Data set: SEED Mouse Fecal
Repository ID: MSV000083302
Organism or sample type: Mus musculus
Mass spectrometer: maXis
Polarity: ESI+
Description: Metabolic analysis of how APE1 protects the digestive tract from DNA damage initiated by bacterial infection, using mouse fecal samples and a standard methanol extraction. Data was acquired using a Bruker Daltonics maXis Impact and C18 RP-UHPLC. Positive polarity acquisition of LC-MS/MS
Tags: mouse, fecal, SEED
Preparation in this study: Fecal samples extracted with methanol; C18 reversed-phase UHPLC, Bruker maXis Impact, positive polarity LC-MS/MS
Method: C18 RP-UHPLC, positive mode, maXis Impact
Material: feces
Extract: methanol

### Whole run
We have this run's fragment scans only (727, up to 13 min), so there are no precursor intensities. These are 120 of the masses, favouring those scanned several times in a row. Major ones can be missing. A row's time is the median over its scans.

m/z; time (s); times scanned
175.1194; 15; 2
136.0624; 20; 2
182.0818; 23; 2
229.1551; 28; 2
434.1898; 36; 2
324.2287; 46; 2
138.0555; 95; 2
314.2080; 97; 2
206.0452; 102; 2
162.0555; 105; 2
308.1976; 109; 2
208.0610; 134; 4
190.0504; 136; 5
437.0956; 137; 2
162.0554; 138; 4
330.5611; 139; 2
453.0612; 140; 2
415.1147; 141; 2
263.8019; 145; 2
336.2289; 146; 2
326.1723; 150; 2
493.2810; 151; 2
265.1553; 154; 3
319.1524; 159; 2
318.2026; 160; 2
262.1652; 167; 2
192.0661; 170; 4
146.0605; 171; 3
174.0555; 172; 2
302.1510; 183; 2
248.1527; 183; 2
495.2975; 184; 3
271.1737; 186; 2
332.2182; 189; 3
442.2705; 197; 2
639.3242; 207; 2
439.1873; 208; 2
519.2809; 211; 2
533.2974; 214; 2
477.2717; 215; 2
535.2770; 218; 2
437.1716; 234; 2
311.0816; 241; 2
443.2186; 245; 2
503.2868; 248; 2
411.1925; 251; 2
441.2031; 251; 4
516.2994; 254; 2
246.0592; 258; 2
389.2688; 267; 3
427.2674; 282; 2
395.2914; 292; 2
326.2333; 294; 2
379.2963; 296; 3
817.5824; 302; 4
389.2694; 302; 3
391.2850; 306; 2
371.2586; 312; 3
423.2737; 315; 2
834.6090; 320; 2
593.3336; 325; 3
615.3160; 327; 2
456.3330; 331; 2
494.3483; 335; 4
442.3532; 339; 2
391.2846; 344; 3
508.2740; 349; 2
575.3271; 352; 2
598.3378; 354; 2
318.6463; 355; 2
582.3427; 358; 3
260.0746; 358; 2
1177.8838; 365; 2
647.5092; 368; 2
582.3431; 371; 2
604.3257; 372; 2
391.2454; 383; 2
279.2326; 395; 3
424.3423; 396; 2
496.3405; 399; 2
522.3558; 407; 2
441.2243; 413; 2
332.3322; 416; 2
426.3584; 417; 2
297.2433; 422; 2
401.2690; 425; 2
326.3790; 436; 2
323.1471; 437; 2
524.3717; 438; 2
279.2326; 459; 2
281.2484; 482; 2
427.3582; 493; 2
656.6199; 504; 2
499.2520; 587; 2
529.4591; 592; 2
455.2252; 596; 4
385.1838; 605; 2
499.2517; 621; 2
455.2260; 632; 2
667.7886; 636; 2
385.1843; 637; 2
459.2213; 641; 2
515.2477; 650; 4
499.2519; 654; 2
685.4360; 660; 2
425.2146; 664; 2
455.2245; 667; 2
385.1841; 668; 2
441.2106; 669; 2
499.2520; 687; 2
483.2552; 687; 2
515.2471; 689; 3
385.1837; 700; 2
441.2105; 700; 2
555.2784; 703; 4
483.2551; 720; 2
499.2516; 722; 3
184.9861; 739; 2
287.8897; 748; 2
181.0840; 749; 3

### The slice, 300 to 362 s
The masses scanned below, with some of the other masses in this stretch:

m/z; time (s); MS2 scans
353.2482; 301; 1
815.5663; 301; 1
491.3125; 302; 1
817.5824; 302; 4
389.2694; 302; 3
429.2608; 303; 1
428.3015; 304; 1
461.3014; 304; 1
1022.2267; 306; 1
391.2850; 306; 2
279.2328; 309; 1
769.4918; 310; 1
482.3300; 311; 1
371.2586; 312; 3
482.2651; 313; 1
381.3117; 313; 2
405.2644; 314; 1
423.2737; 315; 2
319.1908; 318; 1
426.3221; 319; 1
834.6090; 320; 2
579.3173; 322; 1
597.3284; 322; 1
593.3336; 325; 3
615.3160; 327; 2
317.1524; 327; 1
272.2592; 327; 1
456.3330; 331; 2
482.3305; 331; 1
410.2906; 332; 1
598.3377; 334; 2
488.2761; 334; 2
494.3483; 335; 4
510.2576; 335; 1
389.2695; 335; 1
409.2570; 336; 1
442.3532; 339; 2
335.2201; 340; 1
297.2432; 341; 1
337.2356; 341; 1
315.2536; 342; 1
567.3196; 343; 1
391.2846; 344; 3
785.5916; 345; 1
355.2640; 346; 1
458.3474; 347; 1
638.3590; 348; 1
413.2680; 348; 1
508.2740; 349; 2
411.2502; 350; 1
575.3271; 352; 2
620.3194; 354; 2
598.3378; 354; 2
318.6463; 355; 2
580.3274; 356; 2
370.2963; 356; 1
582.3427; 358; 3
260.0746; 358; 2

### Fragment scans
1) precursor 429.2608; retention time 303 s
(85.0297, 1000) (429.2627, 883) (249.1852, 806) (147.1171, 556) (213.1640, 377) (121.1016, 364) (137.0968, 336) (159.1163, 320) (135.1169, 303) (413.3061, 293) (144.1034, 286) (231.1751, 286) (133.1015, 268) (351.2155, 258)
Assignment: Ion formula probably C24H38NaO5+. Estimated probability 0.71.
Possible structures for C24H38O5 [M+Na]+ (probability):
- 3-alpha-7-beta-12-keto, CC(CCC(=O)O)C1CCC2C3C(O)CC4CC(O)CCC4(C)C3CC(=O)C12C: 0.21
- 3alpha,6beta,7beta-Trihydroxy-5beta-chol-22-en-24-oic Acid, CC(C=CC(=O)O)C1CCC2C3C(O)C(O)C4CC(O)CCC4(C)C3CCC12C: 0.04
- other: 0.75
Annotated peaks:
- 85.0297 C4H5O2+
- 121.1016 C9H13+
- 133.1015 C10H13+
- 135.1169 C10H15+
- 137.0968 C9H13O+
- 147.1171 C11H15+
- 213.1640 C16H21+
- 231.1751 C16H23O+
- 249.1852 C16H25O2+
- 351.2155 C18H32NaO5+ (loss of C6H6)
- 429.2627 C24H38NaO5+ precursor

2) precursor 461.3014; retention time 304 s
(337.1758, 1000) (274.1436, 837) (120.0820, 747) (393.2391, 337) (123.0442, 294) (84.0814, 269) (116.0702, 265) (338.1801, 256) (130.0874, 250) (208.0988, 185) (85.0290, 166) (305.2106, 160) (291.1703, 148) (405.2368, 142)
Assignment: The ion is C26H41N2O5+. A better scan would help confirm this.

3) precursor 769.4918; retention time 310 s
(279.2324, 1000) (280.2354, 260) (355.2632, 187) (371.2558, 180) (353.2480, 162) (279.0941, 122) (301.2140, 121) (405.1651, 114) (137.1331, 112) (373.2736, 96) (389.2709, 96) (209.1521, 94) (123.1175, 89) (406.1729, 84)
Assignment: By mass alone: 137.1331 C10H17+, 123.1175 C9H15+.

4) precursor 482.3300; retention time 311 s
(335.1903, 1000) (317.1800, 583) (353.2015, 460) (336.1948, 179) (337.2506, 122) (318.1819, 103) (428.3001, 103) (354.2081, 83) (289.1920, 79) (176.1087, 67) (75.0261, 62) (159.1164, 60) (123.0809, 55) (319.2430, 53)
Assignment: Ion formula probably C27H48NO4S+. A better scan would help confirm this.

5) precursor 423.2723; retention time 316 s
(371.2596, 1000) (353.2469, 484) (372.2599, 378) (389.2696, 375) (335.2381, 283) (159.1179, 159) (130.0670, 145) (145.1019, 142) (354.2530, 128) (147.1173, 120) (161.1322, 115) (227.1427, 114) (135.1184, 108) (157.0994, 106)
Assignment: By mass alone: 159.1179 C12H15+, 147.1173 C11H15+, 145.1019 C11H13+.

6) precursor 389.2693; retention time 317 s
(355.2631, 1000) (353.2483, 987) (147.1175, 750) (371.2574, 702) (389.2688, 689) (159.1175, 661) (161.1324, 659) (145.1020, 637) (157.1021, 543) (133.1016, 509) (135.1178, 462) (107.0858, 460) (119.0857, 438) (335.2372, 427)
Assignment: The ion is C24H37O4+. Estimated probability 1.00.
Annotated peaks:
- 107.0858 C8H11+
- 119.0857 C9H11+
- 133.1016 C10H13+
- 135.1178 C10H15+
- 145.1020 C11H13+
- 147.1175 C11H15+
- 157.1021 C12H13+
- 159.1175 C12H15+
- 161.1324 C12H17+
- 335.2372 C24H31O+ (loss of 3 H2O)
- 353.2483 C24H33O2+ (loss of 2 H2O)
- 389.2688 C24H37O4+ precursor

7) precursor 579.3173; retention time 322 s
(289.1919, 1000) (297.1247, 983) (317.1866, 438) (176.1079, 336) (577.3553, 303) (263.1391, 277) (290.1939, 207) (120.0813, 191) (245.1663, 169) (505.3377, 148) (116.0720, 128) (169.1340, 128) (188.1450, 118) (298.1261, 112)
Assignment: Ion formula probably C32H43N4O6+. Estimated probability 0.59.
Annotated peaks:
- 116.0720 C5H10NO2+
- 120.0813 C8H10N+
- 169.1340 C9H17N2O+
- 176.1079 C11H14NO+
- 188.1450 C13H18N+
- 245.1663 C15H21N2O+
- 289.1919 C17H25N2O2+
- 297.1247 C17H17N2O3+
- 317.1866 C18H25N2O3+

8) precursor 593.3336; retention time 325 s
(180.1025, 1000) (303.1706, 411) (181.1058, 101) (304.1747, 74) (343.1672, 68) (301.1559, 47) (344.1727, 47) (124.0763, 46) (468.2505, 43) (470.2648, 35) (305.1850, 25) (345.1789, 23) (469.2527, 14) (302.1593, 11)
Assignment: Tentatively Urobilinogen, CCC1=C(C)C(Cc2[nH]c(Cc3[nH]c(CC4NC(=O)C(C)=C4CC)c(C)c3CCC(=O)O)c(CCC(=O)O)c2C)NC1=O (C33H44N4O6, [M+H]+). Estimated probability 0.65. Likely class: Tetrapyrroles and derivatives.
Possible structures for C33H44N4O6 [M+H]+ (probability):
- Urobilinogen, CCC1=C(C)C(Cc2[nH]c(Cc3[nH]c(CC4NC(=O)C(C)=C4CC)c(C)c3CCC(=O)O)c(CCC(=O)O)c2C)NC1=O: 0.65
- CCC1=C(C)C(Cc2[nH]c(Cc3[nH]c(CC4NC(=O)C(CC)=C4C)c(C)c3CCC(=O)O)c(CCC(=O)O)c2C)NC1=O: 0.06
- other: 0.29
Annotated peaks:
- 124.0763 C7H10NO+
- 180.1025 C10H14NO2+
- 301.1559 C17H21N2O3+
- 303.1706 C17H23N2O3+
- 343.1672 C19H23N2O4+
- 468.2505 C26H34N3O5+

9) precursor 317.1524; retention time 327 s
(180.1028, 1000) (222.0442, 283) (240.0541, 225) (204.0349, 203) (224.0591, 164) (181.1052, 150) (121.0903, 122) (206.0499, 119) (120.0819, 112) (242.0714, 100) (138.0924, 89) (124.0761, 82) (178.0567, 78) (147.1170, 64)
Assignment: By mass alone: 147.1170 C11H15+, 138.0924 C8H12NO+, 124.0761 C7H10NO+, 120.0819 C8H10N+.

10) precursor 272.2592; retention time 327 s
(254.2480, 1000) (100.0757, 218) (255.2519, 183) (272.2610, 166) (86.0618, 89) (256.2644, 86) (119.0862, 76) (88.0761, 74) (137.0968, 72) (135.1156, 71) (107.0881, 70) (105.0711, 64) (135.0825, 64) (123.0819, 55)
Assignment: Ion formula probably C16H34NO2+. A better scan would help confirm this. Estimated probability 0.80.
Annotated peaks:
- 88.0761 C4H10NO+
- 100.0757 C5H10NO+
- 105.0711 C8H9+
- 119.0862 C9H11+
- 123.0819 C8H11O+
- 137.0968 C9H13O+
- 254.2480 C16H32NO+ (loss of H2O)
- 272.2610 C16H34NO2+ precursor

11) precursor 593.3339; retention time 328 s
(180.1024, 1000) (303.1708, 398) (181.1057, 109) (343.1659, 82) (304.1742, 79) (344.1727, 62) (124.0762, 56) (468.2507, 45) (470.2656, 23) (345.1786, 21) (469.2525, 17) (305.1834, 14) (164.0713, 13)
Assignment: Tentatively Urobilinogen, CCC1=C(C)C(Cc2[nH]c(Cc3[nH]c(CC4NC(=O)C(C)=C4CC)c(C)c3CCC(=O)O)c(CCC(=O)O)c2C)NC1=O (C33H44N4O6, [M+H]+). Estimated probability 0.65.
Possible structures for C33H44N4O6 [M+H]+ (probability):
- Urobilinogen, CCC1=C(C)C(Cc2[nH]c(Cc3[nH]c(CC4NC(=O)C(C)=C4CC)c(C)c3CCC(=O)O)c(CCC(=O)O)c2C)NC1=O: 0.65
- CCC1=C(C)C(Cc2[nH]c(Cc3[nH]c(CC4NC(=O)C(CC)=C4C)c(C)c3CCC(=O)O)c(CCC(=O)O)c2C)NC1=O: 0.06
- other: 0.29
Annotated peaks:
- 124.0762 C7H10NO+
- 180.1024 C10H14NO2+
- 303.1708 C17H23N2O3+
- 343.1659 C19H23N2O4+
- 468.2507 C26H34N3O5+

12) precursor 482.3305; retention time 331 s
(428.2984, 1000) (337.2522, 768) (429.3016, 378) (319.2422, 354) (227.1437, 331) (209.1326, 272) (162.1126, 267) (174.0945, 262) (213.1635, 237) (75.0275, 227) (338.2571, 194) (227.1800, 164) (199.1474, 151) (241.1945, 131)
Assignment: Tentatively CSCCNC(=O)CCC(C)C1CCC2C3C(O)CC4CC(O)CCC4(C)C3CC(O)C12C (C27H47NO4S, [M+H]+). Estimated probability 0.52. Likely class: Steroids and steroid derivatives.
Possible structures for C27H47NO4S [M+H]+ (probability):
- CSCCNC(=O)CCC(C)C1CCC2C3C(O)CC4CC(O)CCC4(C)C3CC(O)C12C: 0.52
- CSCCNC(=O)CCC(C)C1CCC2C3C(O)C(O)C4CC(O)CCC4(C)C3CCC12C: 0.09
- other: 0.39
Annotated peaks:
- 75.0275 C3H7S+
- 162.1126 C7H16NO3+
- 174.0945 C8H16NOS+
- 209.1326 C16H17+
- 227.1437 C16H19O+
- 227.1800 C17H23+
- 319.2422 C24H31+
- 428.2984 C27H42NOS+ (loss of 3 H2O)

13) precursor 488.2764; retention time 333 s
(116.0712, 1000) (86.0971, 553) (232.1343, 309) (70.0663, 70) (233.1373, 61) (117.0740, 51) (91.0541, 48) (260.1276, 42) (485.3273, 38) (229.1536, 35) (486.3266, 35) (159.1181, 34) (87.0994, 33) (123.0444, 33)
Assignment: Likely formula C26H37N3O6 ([M+H]+, ion C26H38N3O6+). Estimated probability 0.77.
Annotated peaks:
- 70.0663 C4H8N+
- 86.0971 C5H12N+
- 91.0541 C7H7+
- 116.0712 C5H10NO2+
- 232.1343 C14H18NO2+

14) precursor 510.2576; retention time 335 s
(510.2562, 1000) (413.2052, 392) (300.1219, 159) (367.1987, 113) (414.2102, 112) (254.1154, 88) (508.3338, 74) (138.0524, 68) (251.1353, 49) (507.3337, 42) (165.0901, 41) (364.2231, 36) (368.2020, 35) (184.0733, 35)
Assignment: Comes out with scan 13, and the two masses fit one molecule, C26H37N3O6, as [M+H]+ there and [M+Na]+ here. Going by this scan only: Unknown.

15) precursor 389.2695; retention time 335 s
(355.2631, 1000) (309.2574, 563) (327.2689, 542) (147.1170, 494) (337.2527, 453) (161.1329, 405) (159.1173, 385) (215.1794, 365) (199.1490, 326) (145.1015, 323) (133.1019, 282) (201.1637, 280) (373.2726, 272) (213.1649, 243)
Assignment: The ion is C24H37O4+. Estimated probability 0.96.
Possible structures (probability):
- 3,12-Diketocholanic acid, CC(CCC(=O)O)C1CCC2C3CCC4CC(=O)CCC4(C)C3CC(=O)C12C as [M+H]+: 0.06
- 3-alpha-7-beta-12-keto, CC(CCC(=O)O)C1CCC2C3C(O)CC4CC(O)CCC4(C)C3CC(=O)C12C as [M+H-H2O]+: 0.05
- other: 0.89
Annotated peaks:
- 133.1019 C10H13+
- 145.1015 C11H13+
- 147.1170 C11H15+
- 159.1173 C12H15+
- 161.1329 C12H17+
- 199.1490 C15H19+
- 201.1637 C15H21+
- 213.1649 C16H21+
- 215.1794 C16H23+
- 327.2689 C23H35O+ (loss of CH2O3)

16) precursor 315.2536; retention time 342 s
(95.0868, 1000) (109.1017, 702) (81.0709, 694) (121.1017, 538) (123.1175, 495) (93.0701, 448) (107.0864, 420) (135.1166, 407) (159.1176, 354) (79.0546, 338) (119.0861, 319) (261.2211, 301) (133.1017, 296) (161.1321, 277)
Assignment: Likely formula C18H34O4 ([M+H]+, ion C18H35O4+). Estimated probability 0.87.
Possible structures for C18H34O4 [M+H]+ (probability):
- 18-hydroxy-(9,10)-epoxy-octadecanoate, O=C(O)CCCCCCCC1OC1CCCCCCCCO: 0.11
- other: 0.89
Annotated peaks:
- 79.0546 C6H7+
- 81.0709 C6H9+
- 93.0701 C7H9+
- 95.0868 C7H11+
- 107.0864 C8H11+
- 109.1017 C8H13+
- 119.0861 C9H11+
- 121.1017 C9H13+
- 123.1175 C9H15+
- 133.1017 C10H13+
- 135.1166 C10H15+
- 159.1176 C12H15+

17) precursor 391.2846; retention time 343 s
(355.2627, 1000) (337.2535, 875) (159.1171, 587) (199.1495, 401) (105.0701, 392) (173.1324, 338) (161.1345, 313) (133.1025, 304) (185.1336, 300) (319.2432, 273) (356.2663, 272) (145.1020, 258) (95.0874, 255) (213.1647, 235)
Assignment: Likely formula C24H38O4 ([M+H]+, ion C24H39O4+). Estimated probability 0.78. Likely class: Steroids and steroid derivatives.
Possible structures (probability):
- CC(CCC(=O)O)C1CCC2C3CC(=O)C4CC(O)CCC4(C)C3CCC12C as [M+H]+: 0.16
- 3beta,7beta-Dihydroxychol-5-en-24-oic Acid, CC(CCC(=O)O)C1CCC2C3C(O)C=C4CC(O)CCC4(C)C3CCC12C as [M+H]+: 0.06
- Muricholic acid, CC(CCC(=O)O)C1CCC2C3C(O)C(O)C4CC(O)CCC4(C)C3CCC12C as [M+H-H2O]+: 0.04
- 12alpha-hydroxy-3-oxo-5beta-cholan-24-oate, CC(CCC(=O)O)C1CCC2C3CCC4CC(=O)CCC4(C)C3CC(O)C12C as [M+H]+: 0.04
- other: 0.70
Annotated peaks:
- 105.0701 C8H9+
- 133.1025 C10H13+
- 145.1020 C11H13+
- 159.1171 C12H15+
- 173.1324 C13H17+
- 185.1336 C14H17+
- 199.1495 C15H19+
- 213.1647 C16H21+
- 319.2432 C24H31+
- 337.2535 C24H33O+ (loss of 3 H2O)

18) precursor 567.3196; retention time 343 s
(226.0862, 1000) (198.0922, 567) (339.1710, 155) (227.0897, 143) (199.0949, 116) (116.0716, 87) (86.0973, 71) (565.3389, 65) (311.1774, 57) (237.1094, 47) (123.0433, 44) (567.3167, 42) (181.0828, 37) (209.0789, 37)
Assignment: By mass alone: 116.0716 C5H10NO2+, 86.0973 C5H12N+.

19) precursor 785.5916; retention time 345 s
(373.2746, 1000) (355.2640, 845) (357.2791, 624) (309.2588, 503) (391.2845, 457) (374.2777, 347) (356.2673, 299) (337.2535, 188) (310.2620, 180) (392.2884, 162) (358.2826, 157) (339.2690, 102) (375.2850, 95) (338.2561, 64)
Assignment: Ion formula probably C48H81O8+. Estimated probability 0.58.
Annotated peaks:
- 309.2588 C23H33+
- 337.2535 C24H33O+
- 339.2690 C24H35O+
- 355.2640 C24H35O2+
- 357.2791 C24H37O2+
- 373.2746 C24H37O3+
- 391.2845 C24H39O4+

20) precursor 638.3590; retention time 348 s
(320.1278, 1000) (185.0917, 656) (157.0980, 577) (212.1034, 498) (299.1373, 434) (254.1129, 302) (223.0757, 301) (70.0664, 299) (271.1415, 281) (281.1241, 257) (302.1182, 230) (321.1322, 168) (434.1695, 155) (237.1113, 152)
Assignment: By mass alone: 157.0980 C7H13N2O2+.

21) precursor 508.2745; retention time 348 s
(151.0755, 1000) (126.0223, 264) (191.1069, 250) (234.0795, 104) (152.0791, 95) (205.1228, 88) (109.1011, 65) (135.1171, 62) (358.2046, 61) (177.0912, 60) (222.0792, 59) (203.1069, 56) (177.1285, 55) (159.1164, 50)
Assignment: Likely formula C27H41NO6S ([M+H]+, ion C27H42NO6S+). Estimated probability 0.90. Likely class: Prenol lipids.
Possible structures for C27H41NO6S [M+H]+ (probability):
- CC(=CCCC1(C)CCc2cc(O)c(C)c(C)c2O1)CCC=C(C)CCC(=O)NCCS(=O)(=O)O (in silico): 0.21
- other: 0.79
Annotated peaks:
- 109.1011 C8H13+
- 126.0223 C2H8NO3S+
- 135.1171 C10H15+
- 151.0755 C9H11O2+
- 177.0912 C11H13O2+
- 177.1285 C12H17O+
- 191.1069 C12H15O2+
- 203.1069 C13H15O2+
- 205.1228 C13H17O2+
- 234.0795 C9H16NO4S+

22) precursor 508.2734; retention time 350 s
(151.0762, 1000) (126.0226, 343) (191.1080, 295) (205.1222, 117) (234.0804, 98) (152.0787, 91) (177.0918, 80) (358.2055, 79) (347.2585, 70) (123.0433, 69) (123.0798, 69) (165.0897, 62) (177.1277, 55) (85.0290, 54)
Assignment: Likely formula C27H41NO6S ([M+H]+, ion C27H42NO6S+). Estimated probability 0.88. Likely class: Prenol lipids.
Possible structures for C27H41NO6S [M+H]+ (probability):
- CC(=CCCC1(C)CCc2cc(O)c(C)c(C)c2O1)CCC=C(C)CCC(=O)NCCS(=O)(=O)O (in silico): 0.21
- other: 0.79
Annotated peaks:
- 85.0290 C4H5O2+
- 126.0226 C2H8NO3S+
- 151.0762 C9H11O2+
- 177.0918 C11H13O2+
- 177.1277 C12H17O+
- 191.1080 C12H15O2+
- 205.1222 C13H17O2+
- 234.0804 C9H16NO4S+
- 347.2585 C22H35O3+
- 358.2055 C18H32NO4S+

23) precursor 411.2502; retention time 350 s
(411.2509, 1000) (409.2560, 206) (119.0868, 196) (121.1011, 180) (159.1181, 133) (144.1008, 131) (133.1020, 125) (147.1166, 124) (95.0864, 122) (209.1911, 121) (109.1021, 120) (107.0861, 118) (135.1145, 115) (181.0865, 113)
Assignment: Ion formula probably C24H36NaO4+. A better scan would help confirm this. Estimated probability 0.78.
Annotated peaks:
- 95.0864 C7H11+
- 107.0861 C8H11+
- 109.1021 C8H13+
- 119.0868 C9H11+
- 121.1011 C9H13+
- 133.1020 C10H13+
- 147.1166 C11H15+
- 159.1181 C12H15+
- 181.0865 C10H13O3+
- 209.1911 C14H25O+
- 411.2509 C24H36NaO4+ precursor

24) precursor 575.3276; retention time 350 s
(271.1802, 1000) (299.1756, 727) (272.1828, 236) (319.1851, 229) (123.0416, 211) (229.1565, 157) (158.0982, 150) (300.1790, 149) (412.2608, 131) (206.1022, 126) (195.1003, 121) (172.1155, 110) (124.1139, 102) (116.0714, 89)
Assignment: By mass alone: 116.0714 C5H10NO2+.

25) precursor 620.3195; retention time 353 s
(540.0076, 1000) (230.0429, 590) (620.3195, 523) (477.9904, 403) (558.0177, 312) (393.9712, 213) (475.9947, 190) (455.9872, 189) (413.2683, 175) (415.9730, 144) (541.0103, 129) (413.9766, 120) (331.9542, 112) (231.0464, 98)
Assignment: Ion formula probably C34H47NNaO8+. Another ion of the same compound would help confirm this. Much of the strong signal is not assigned to this ion.

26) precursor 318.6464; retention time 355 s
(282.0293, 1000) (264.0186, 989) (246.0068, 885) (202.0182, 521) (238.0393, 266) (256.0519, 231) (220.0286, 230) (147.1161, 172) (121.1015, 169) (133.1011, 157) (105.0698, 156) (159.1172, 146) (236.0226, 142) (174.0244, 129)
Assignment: By mass alone: 105.0698 C8H9+.

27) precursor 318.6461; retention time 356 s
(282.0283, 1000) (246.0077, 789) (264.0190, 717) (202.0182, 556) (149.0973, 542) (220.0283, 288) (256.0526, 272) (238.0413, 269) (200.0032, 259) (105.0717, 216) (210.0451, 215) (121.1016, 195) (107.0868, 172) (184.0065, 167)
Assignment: Unknown.

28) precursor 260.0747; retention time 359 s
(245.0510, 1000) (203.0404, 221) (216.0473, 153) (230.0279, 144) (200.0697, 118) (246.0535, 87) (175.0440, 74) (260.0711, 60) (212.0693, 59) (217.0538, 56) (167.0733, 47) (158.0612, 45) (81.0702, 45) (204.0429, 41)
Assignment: Ion formula probably C14H14NO2S+. A better scan would help confirm this. Estimated probability 0.83.
Annotated peaks:
- 81.0702 C6H9+
- 158.0612 C10H8NO+
- 203.0404 C11H9NOS+•
- 230.0279 C12H8NO2S+ (loss of C2H6)
- 245.0510 C13H11NO2S+•

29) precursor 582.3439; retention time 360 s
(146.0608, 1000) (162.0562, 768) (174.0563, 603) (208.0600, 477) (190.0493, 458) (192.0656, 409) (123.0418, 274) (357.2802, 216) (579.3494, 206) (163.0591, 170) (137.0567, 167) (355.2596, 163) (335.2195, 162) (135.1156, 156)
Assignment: No annotation.

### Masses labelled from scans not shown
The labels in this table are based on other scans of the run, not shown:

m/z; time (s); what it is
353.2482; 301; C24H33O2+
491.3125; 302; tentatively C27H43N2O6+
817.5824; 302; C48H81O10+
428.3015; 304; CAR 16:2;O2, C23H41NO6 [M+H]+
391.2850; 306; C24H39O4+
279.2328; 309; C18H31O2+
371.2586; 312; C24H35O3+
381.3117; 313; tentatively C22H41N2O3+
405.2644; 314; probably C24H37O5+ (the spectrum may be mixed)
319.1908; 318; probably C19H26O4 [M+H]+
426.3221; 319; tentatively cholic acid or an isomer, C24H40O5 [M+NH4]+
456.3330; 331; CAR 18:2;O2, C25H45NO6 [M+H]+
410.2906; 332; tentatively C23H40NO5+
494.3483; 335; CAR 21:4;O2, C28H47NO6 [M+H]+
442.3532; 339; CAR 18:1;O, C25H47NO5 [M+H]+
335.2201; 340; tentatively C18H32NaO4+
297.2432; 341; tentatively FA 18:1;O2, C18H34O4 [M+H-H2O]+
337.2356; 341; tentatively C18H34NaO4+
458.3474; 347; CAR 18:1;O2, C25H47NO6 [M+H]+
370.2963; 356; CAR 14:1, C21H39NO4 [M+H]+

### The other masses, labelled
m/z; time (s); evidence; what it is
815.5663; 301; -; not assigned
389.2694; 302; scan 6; C24H37O4+
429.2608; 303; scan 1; tentatively C24H38NaO5+
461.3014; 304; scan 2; probably C26H41N2O5+
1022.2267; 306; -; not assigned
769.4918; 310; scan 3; not assigned
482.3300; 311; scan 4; tentatively C27H48NO4S+
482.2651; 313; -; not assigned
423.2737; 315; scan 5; not assigned
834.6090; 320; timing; probably [2M+NH4]+ of the molecule that gives 426.3221 (tentatively cholic acid or an isomer)
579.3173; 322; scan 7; tentatively C32H43N4O6+
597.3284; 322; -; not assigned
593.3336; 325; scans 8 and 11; tentatively Urobilinogen, C33H44N4O6 [M+H]+
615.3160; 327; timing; probably [M+Na]+ of the molecule that gives 593.3336 (tentatively Urobilinogen)
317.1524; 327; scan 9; not assigned
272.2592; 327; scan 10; tentatively C16H34NO2+
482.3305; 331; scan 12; tentatively CSCCNC(=O)CCC(C)C1CCC2C3C(O)CC4CC(O)CCC4(C)C3CC(O)C12C, C27H47NO4S [M+H]+
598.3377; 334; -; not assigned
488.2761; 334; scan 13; probably C26H37N3O6 [M+H]+
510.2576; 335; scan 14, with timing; probably [M+Na]+ of the molecule that gives 488.2761 (C26H37N3O6)
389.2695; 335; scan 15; C24H37O4+
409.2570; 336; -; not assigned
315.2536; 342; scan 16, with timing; probably [M+H]+ of the molecule that gives 297.2432 (tentatively FA 18:1;O2)
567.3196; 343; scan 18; not assigned
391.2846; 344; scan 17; probably C24H38O4 [M+H]+
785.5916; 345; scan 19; tentatively C48H81O8+
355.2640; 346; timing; probably [M+H-2H2O]+ of the molecule that gives 391.2846 (C24H38O4)
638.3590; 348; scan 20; not assigned
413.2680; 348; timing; probably [M+Na]+ of the molecule that gives 391.2846 (C24H38O4)
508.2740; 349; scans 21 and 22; probably C27H41NO6S [M+H]+
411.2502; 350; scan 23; tentatively C24H36NaO4+
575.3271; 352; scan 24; not assigned
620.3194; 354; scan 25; tentatively C34H47NNaO8+ (the spectrum may be mixed)
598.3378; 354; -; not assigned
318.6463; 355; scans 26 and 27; not assigned
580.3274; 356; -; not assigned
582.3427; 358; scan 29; not assigned
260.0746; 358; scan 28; tentatively C14H14NO2S+

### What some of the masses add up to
- At 319 s, 2 masses probably come from one molecule, tentatively cholic acid or an isomer (C24H40O5): 426.3221 [M+NH4]+ and 834.6090 [2M+NH4]+.
- At 325 s, 2 masses probably come from one molecule, tentatively Urobilinogen (C33H44N4O6): 593.3336 [M+H]+ and 615.3160 [M+Na]+.
- At 334 s, 2 masses probably come from one molecule, C26H37N3O6: 488.2761 [M+H]+ and 510.2576 [M+Na]+.
- At 341 s, 2 masses probably come from one molecule, tentatively FA 18:1;O2 (C18H34O4): 297.2432 [M+H-H2O]+ and 315.2536 [M+H]+.
- At 344 s, 3 masses probably come from one molecule, C24H38O4: 391.2846 [M+H]+, 413.2680 [M+Na]+ and 355.2640 [M+H-2H2O]+.